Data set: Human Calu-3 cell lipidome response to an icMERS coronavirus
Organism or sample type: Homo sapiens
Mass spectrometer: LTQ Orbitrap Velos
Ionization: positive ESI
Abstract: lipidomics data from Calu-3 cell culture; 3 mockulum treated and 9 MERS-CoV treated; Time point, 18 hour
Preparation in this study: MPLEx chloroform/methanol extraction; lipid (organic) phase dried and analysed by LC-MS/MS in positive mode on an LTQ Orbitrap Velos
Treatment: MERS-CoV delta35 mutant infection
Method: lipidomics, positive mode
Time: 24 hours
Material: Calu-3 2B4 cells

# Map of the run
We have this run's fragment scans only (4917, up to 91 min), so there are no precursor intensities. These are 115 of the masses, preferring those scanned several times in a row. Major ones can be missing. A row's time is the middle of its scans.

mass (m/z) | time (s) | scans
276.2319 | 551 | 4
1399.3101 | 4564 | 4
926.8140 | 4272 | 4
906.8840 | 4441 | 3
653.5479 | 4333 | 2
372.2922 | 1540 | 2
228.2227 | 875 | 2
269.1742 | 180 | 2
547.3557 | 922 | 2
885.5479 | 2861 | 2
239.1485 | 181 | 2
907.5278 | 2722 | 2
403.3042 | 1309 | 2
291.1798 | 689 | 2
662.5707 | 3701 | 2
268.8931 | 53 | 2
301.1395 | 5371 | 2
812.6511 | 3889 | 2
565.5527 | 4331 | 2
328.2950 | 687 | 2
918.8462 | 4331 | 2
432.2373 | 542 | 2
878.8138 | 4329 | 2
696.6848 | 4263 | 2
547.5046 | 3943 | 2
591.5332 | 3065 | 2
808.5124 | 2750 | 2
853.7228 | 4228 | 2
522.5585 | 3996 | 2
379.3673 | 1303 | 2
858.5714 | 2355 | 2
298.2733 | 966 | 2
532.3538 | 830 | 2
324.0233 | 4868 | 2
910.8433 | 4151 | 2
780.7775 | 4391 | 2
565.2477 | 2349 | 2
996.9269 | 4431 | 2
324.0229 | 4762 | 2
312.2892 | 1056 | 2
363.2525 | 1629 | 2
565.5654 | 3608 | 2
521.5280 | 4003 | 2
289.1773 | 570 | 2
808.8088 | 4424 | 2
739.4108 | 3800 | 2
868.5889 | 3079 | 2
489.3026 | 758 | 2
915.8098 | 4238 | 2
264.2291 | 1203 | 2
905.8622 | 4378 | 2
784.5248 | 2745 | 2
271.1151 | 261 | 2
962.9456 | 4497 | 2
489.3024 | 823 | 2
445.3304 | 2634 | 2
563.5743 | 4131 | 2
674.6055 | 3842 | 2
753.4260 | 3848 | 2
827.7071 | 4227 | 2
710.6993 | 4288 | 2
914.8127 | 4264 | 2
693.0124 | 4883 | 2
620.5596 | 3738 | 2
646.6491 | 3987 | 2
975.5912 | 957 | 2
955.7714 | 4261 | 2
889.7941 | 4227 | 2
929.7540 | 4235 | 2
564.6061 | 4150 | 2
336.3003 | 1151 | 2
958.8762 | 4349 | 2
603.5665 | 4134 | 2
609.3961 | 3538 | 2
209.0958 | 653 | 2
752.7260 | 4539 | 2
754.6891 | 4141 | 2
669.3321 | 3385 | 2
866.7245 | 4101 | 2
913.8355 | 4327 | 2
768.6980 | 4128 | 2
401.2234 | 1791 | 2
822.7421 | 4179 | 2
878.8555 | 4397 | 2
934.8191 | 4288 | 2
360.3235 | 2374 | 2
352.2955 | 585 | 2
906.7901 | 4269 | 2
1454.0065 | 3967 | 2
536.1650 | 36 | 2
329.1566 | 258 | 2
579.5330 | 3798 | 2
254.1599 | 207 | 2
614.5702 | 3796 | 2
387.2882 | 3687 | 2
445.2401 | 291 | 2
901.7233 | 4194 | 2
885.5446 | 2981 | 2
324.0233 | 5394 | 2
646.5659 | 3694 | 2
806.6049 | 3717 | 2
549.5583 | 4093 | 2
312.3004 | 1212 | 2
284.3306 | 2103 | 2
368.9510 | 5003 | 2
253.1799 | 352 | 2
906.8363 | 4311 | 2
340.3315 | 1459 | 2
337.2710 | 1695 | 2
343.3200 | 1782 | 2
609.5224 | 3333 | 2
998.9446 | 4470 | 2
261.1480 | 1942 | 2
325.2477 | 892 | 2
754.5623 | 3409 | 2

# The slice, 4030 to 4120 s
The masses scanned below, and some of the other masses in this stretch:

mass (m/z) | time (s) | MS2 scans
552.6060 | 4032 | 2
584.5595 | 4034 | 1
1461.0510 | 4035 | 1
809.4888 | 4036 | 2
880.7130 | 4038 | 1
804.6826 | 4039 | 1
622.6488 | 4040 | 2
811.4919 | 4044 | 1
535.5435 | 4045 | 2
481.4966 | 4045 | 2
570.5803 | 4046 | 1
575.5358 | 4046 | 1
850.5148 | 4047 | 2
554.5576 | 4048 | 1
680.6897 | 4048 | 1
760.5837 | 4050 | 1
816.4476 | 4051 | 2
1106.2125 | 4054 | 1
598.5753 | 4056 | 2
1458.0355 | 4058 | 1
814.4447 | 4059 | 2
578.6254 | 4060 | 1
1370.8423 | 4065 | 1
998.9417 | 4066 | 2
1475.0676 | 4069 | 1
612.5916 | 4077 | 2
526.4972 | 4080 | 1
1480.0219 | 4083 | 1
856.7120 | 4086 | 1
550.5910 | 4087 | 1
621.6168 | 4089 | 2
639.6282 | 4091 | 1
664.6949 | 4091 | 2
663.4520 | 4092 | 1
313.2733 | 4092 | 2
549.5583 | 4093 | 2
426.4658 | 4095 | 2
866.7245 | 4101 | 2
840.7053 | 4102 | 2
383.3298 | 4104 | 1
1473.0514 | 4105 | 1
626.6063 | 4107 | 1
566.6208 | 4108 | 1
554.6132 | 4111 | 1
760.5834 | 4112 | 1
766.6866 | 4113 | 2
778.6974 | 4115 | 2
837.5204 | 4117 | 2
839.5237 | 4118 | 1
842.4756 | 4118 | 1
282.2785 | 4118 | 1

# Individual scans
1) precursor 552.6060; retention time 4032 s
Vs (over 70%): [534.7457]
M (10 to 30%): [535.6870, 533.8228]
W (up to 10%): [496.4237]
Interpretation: Reads as inorganic or metal-containing ion.

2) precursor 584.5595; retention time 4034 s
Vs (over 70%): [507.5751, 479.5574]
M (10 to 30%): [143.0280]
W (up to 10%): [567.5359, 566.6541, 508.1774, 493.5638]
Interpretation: Tentative composition C36H74NO4+. A better scan would help confirm this.
Peak formulas, by exact mass: m/z 479.5574 C34H71+ | m/z 567.5359 C36H71O4+

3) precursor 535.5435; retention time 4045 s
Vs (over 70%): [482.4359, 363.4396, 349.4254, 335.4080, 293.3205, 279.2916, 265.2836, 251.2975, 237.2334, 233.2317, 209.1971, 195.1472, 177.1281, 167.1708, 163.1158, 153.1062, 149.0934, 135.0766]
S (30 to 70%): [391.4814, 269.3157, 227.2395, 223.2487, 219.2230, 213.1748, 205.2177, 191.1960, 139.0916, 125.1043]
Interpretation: Reads as inorganic or metal-containing ion. A better scan would help confirm this.

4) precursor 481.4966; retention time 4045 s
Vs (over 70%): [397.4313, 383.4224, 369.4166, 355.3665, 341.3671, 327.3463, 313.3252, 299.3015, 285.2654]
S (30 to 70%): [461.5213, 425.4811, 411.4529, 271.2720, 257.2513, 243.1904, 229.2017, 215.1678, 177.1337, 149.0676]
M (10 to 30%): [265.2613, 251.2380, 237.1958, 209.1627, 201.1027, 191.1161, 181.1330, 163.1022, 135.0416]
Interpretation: Tentative composition C32H65O2+. A better scan would help confirm this. Some main peaks are unassigned, so the spectrum may be mixed.

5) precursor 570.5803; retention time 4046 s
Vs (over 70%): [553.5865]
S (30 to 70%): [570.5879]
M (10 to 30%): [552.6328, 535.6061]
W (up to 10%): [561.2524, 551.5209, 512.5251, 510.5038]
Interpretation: Tentative composition C36H76NO3+. A better scan would help confirm this. Some main peaks are unassigned, so the spectrum may be mixed.

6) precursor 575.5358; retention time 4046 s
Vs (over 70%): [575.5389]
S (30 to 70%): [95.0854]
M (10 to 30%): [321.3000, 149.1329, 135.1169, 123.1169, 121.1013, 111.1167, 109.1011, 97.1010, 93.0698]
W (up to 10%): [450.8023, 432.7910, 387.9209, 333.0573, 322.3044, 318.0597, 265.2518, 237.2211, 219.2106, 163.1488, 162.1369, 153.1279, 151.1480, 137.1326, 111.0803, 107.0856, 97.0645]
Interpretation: Tentative composition C36H72NaO3+. Another ion of the same compound would help confirm this.
Peak formulas, by exact mass: m/z 93.0698 C7H9+ | m/z 95.0854 C7H11+ | m/z 97.0645 C6H9O+ | m/z 97.1010 C7H13+ | m/z 107.0856 C8H11+ | m/z 109.1011 C8H13+ | m/z 111.0803 C7H11O+ | m/z 111.1167 C8H15+ | m/z 121.1013 C9H13+ | m/z 123.1169 C9H15+ | m/z 135.1169 C10H15+ | m/z 137.1326 C10H17+ | m/z 149.1329 C11H17+ | m/z 151.1480 C11H19+ | m/z 153.1279 C10H17O+ | m/z 163.1488 C12H19+ | m/z 219.2106 C16H27+ | m/z 237.2211 C16H29O+ | m/z 575.5389 C36H72NaO3+ (precursor)

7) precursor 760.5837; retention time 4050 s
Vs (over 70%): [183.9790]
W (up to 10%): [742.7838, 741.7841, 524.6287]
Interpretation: Probably PC 34:1, C42H82NO8P, as [M+H]+. A better scan would help confirm this.

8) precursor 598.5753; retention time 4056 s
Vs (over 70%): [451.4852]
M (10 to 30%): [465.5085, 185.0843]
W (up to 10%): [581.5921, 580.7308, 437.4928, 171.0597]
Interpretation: Tentative composition C37H76NO4+. A better scan would help confirm this.

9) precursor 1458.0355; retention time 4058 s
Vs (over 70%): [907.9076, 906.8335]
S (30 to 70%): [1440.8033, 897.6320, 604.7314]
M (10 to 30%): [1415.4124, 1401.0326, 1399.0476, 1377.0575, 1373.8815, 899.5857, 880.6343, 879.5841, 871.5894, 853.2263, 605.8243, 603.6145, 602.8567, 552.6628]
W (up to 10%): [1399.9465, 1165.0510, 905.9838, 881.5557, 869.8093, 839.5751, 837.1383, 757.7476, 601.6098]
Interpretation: Tentative composition C81H151O17P2+. Another ion of the same compound would help confirm this. Some main peaks are unassigned, so the spectrum may be mixed.

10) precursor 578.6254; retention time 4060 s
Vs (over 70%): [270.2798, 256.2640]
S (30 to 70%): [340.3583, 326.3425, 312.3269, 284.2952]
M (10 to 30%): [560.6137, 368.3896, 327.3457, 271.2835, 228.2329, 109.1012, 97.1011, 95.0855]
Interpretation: C39H80NO+; most likely C39H79NO as [M+H]+. No structure assigned.
Chance of each structure for C39H79NO [M+H]+: nonatriacontanamide, CCCCCCCCCCCCCCCCCCCCCCCCCCCCCCCCCCCCCCC(N)=O (0.09) | N-octadecylhenicosanamide, CCCCCCCCCCCCCCCCCCCCC(=O)NCCCCCCCCCCCCCCCCCC (0.06) | CCCCCCCCCCCCCCCCCCCCCC(=O)NCCCCCCCCCCCCCCCCC (in silico) (0.04) | CCCCCCCCCCCCCCCCCCCNC(=O)CCCCCCCCCCCCCCCCCCC (in silico) (0.04) | other (0.77)
Peak formulas, by exact mass: m/z 95.0855 C7H11+ | m/z 97.1011 C7H13+ | m/z 109.1012 C8H13+ | m/z 228.2329 C14H30NO+ | m/z 256.2640 C16H34NO+ | m/z 270.2798 C17H36NO+ | m/z 284.2952 C18H38NO+ | m/z 312.3269 C20H42NO+ | m/z 326.3425 C21H44NO+ | m/z 340.3583 C22H46NO+ | m/z 368.3896 C24H50NO+ | m/z 560.6137 C39H78N+

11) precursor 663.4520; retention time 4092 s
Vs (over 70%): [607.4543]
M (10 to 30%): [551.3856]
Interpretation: Composition C42H64O4P+; not identified further. A better scan would help confirm this. Some main peaks are unassigned, so the spectrum may be mixed.

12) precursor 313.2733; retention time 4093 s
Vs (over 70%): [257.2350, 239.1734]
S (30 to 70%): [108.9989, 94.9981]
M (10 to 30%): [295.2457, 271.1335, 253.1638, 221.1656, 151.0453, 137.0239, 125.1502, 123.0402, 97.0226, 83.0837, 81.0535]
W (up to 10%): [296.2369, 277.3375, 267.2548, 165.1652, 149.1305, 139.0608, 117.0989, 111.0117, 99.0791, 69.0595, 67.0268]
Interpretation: Tentative composition C19H37O3+. A better scan would help confirm this. Some main peaks are unassigned, so the spectrum may be mixed.

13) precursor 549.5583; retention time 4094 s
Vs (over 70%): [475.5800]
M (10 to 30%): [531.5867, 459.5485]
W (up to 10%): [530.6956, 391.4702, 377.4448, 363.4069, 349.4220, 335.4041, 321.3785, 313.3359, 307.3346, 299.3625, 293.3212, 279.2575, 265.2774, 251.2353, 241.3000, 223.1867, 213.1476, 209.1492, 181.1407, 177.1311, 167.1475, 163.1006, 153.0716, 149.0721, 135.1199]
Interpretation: Tentative composition C37H73O2+. A better scan would help confirm this.

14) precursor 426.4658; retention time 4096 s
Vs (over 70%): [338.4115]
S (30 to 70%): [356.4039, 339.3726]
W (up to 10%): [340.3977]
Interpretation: Composition C28H60NO+; not identified further. A better scan would help confirm this. Some main peaks are unassigned, so the spectrum may be mixed.

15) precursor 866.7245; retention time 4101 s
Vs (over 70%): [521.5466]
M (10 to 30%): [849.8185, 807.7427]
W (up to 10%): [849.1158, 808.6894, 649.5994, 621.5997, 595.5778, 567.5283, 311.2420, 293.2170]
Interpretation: Composition C55H96NO6+; not identified further. A better scan would help confirm this.

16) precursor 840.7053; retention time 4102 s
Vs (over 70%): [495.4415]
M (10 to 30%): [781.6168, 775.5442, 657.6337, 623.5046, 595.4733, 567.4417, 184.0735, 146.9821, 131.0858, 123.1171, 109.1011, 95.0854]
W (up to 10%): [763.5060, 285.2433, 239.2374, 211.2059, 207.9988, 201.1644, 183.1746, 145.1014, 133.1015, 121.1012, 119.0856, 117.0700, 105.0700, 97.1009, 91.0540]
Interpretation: triacylglycerol; TG 50:6; C53H90O6; [M+NH4]+.
Peak formulas, by exact mass: m/z 91.0540 C7H7+ | m/z 95.0854 C7H11+ | m/z 97.1009 C7H13+ | m/z 105.0700 C8H9+ | m/z 109.1011 C8H13+ | m/z 117.0700 C9H9+ | m/z 119.0856 C9H11+ | m/z 121.1012 C9H13+ | m/z 123.1171 C9H15+ | m/z 131.0858 C10H11+ | m/z 133.1015 C10H13+ | m/z 145.1014 C11H13+ | m/z 183.1746 C12H23O+ | m/z 201.1644 C15H21+ | m/z 211.2059 C14H27O+ | m/z 239.2374 C16H31O+ | m/z 285.2433 C17H33O3+ | m/z 495.4415 C31H59O4+ | m/z 567.4417 C37H59O4+ | m/z 595.4733 C39H63O4+ | m/z 623.5046 C41H67O4+ | m/z 657.6337 C48H81+

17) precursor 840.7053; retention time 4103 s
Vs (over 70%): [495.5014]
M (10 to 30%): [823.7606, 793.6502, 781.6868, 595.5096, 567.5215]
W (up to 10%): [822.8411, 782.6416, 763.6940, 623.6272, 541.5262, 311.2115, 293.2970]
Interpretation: Tentative composition C53H94NO6+.
Peak formulas, by exact mass: m/z 595.5096 C40H67O3+

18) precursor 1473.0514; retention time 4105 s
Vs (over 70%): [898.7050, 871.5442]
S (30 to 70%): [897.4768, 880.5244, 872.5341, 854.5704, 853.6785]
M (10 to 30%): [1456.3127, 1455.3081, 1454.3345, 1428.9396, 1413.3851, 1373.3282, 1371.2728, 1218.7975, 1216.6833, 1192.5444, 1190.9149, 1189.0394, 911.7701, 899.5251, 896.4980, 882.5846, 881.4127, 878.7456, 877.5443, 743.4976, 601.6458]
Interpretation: Tentative composition C81H152NO17P2+. Some main peaks are unassigned, so the spectrum may be mixed.

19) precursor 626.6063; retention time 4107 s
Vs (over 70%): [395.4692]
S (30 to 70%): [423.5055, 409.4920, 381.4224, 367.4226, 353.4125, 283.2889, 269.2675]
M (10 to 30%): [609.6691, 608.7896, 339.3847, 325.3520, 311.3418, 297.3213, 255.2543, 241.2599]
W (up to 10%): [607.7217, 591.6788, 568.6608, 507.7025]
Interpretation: Tentative composition C39H80NO4+. A better scan would help confirm this. Some main peaks are unassigned, so the spectrum may be mixed.

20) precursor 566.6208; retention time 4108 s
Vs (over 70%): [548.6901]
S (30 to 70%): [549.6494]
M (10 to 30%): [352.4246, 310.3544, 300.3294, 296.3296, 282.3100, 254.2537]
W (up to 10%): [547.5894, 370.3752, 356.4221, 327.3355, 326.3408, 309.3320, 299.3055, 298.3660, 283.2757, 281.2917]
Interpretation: Tentative composition C38H80NO+. A better scan would help confirm this.

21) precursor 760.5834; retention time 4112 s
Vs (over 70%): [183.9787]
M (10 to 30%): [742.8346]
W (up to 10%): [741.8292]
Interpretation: C42H83NO8P+; most likely C42H82NO8P as [M+H]+. No structure assigned. Class: Glycerophospholipids. A better scan would help confirm this.

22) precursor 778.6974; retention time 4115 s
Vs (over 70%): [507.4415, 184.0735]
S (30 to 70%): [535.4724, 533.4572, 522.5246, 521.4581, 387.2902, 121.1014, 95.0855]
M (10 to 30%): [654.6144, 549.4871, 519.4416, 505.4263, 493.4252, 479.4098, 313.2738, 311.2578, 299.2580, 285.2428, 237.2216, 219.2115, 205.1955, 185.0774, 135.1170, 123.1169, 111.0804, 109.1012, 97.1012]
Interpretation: Low-mass fragments fit 135.1170 C10H15+, 123.1169 C9H15+, 121.1014 C9H13+, 111.0804 C7H11O+, 109.1012 C8H13+, 97.1012 C7H13+, 95.0855 C7H11+.

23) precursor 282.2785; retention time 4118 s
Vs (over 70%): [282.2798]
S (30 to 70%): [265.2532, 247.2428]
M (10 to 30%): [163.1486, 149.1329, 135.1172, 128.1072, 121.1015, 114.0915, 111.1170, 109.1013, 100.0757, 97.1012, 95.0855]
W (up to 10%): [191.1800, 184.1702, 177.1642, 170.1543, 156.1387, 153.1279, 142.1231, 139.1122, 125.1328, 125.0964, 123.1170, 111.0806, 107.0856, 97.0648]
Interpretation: [M+H]+ of FA 18:1 amide, C18H35NO; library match, given at the level the spectrum supports. (fatty acid amide).
Peak formulas, by exact mass: m/z 95.0855 C7H11+ | m/z 97.0648 C6H9O+ | m/z 97.1012 C7H13+ | m/z 100.0757 C5H10NO+ | m/z 107.0856 C8H11+ | m/z 109.1013 C8H13+ | m/z 111.0806 C7H11O+ | m/z 111.1170 C8H15+ | m/z 114.0915 C6H12NO+ | m/z 121.1015 C9H13+ | m/z 123.1170 C9H15+ | m/z 125.0964 C8H13O+ | m/z 125.1328 C9H17+ | m/z 128.1072 C7H14NO+ | m/z 135.1172 C10H15+ | m/z 139.1122 C9H15O+ | m/z 142.1231 C8H16NO+ | m/z 149.1329 C11H17+ | m/z 153.1279 C10H17O+ | m/z 156.1387 C9H18NO+ | m/z 170.1543 C10H20NO+ | m/z 184.1702 C11H22NO+ | m/z 247.2428 C18H31+ | m/z 265.2532 C18H33O+ | m/z 282.2798 C18H36NO+ (precursor)

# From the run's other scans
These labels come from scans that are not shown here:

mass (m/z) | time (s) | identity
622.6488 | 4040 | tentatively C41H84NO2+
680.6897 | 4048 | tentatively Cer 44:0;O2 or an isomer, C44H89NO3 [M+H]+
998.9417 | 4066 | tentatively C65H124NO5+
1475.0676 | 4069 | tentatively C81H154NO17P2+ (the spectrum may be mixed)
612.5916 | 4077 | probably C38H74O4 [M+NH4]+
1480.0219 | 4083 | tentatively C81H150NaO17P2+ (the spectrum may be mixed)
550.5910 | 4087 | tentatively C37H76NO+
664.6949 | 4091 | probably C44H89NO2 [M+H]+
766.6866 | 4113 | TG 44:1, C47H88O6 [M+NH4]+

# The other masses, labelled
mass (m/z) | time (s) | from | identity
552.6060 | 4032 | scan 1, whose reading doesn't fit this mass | no label
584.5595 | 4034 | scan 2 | tentatively C36H74NO4+
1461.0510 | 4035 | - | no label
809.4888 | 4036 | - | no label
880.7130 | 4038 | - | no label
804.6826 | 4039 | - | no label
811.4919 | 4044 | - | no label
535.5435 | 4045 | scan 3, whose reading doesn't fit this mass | no label
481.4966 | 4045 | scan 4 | tentatively C32H65O2+ (the spectrum may be mixed)
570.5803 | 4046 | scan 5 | tentatively C36H76NO3+ (the spectrum may be mixed)
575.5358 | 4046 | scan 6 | tentatively C36H72NaO3+
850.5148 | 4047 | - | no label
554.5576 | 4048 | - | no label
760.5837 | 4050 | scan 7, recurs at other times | likely PC 34:1, C42H82NO8P [M+H]+ (perhaps background, or a peak's tail)
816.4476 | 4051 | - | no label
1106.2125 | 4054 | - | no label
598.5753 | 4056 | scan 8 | tentatively C37H76NO4+
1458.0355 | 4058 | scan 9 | tentatively C81H151O17P2+ (the spectrum may be mixed)
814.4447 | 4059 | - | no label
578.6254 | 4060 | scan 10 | probably C39H79NO [M+H]+
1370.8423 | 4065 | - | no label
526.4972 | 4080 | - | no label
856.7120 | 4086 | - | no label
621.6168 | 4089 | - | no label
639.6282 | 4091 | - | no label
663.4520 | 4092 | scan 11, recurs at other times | probably C42H64O4P+ (the spectrum may be mixed) (perhaps background, or a peak's tail)
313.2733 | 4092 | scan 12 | tentatively C19H37O3+ (the spectrum may be mixed)
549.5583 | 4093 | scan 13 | tentatively C37H73O2+
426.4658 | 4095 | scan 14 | probably C28H60NO+ (the spectrum may be mixed)
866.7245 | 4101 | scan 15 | probably C55H96NO6+
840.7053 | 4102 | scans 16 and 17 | TG 50:6, C53H90O6 [M+NH4]+
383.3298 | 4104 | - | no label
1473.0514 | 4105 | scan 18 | tentatively C81H152NO17P2+ (the spectrum may be mixed)
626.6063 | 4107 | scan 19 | tentatively C39H80NO4+ (the spectrum may be mixed)
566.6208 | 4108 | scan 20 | tentatively C38H80NO+
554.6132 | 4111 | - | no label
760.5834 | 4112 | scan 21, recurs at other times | probably C42H82NO8P [M+H]+ (perhaps background, or a peak's tail)
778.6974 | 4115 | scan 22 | no label
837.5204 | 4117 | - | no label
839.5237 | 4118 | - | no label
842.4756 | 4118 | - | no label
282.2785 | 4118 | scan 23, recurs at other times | putatively FA 18:1 amide, C18H35NO [M+H]+, usually a lab contaminant (perhaps background, or a peak's tail)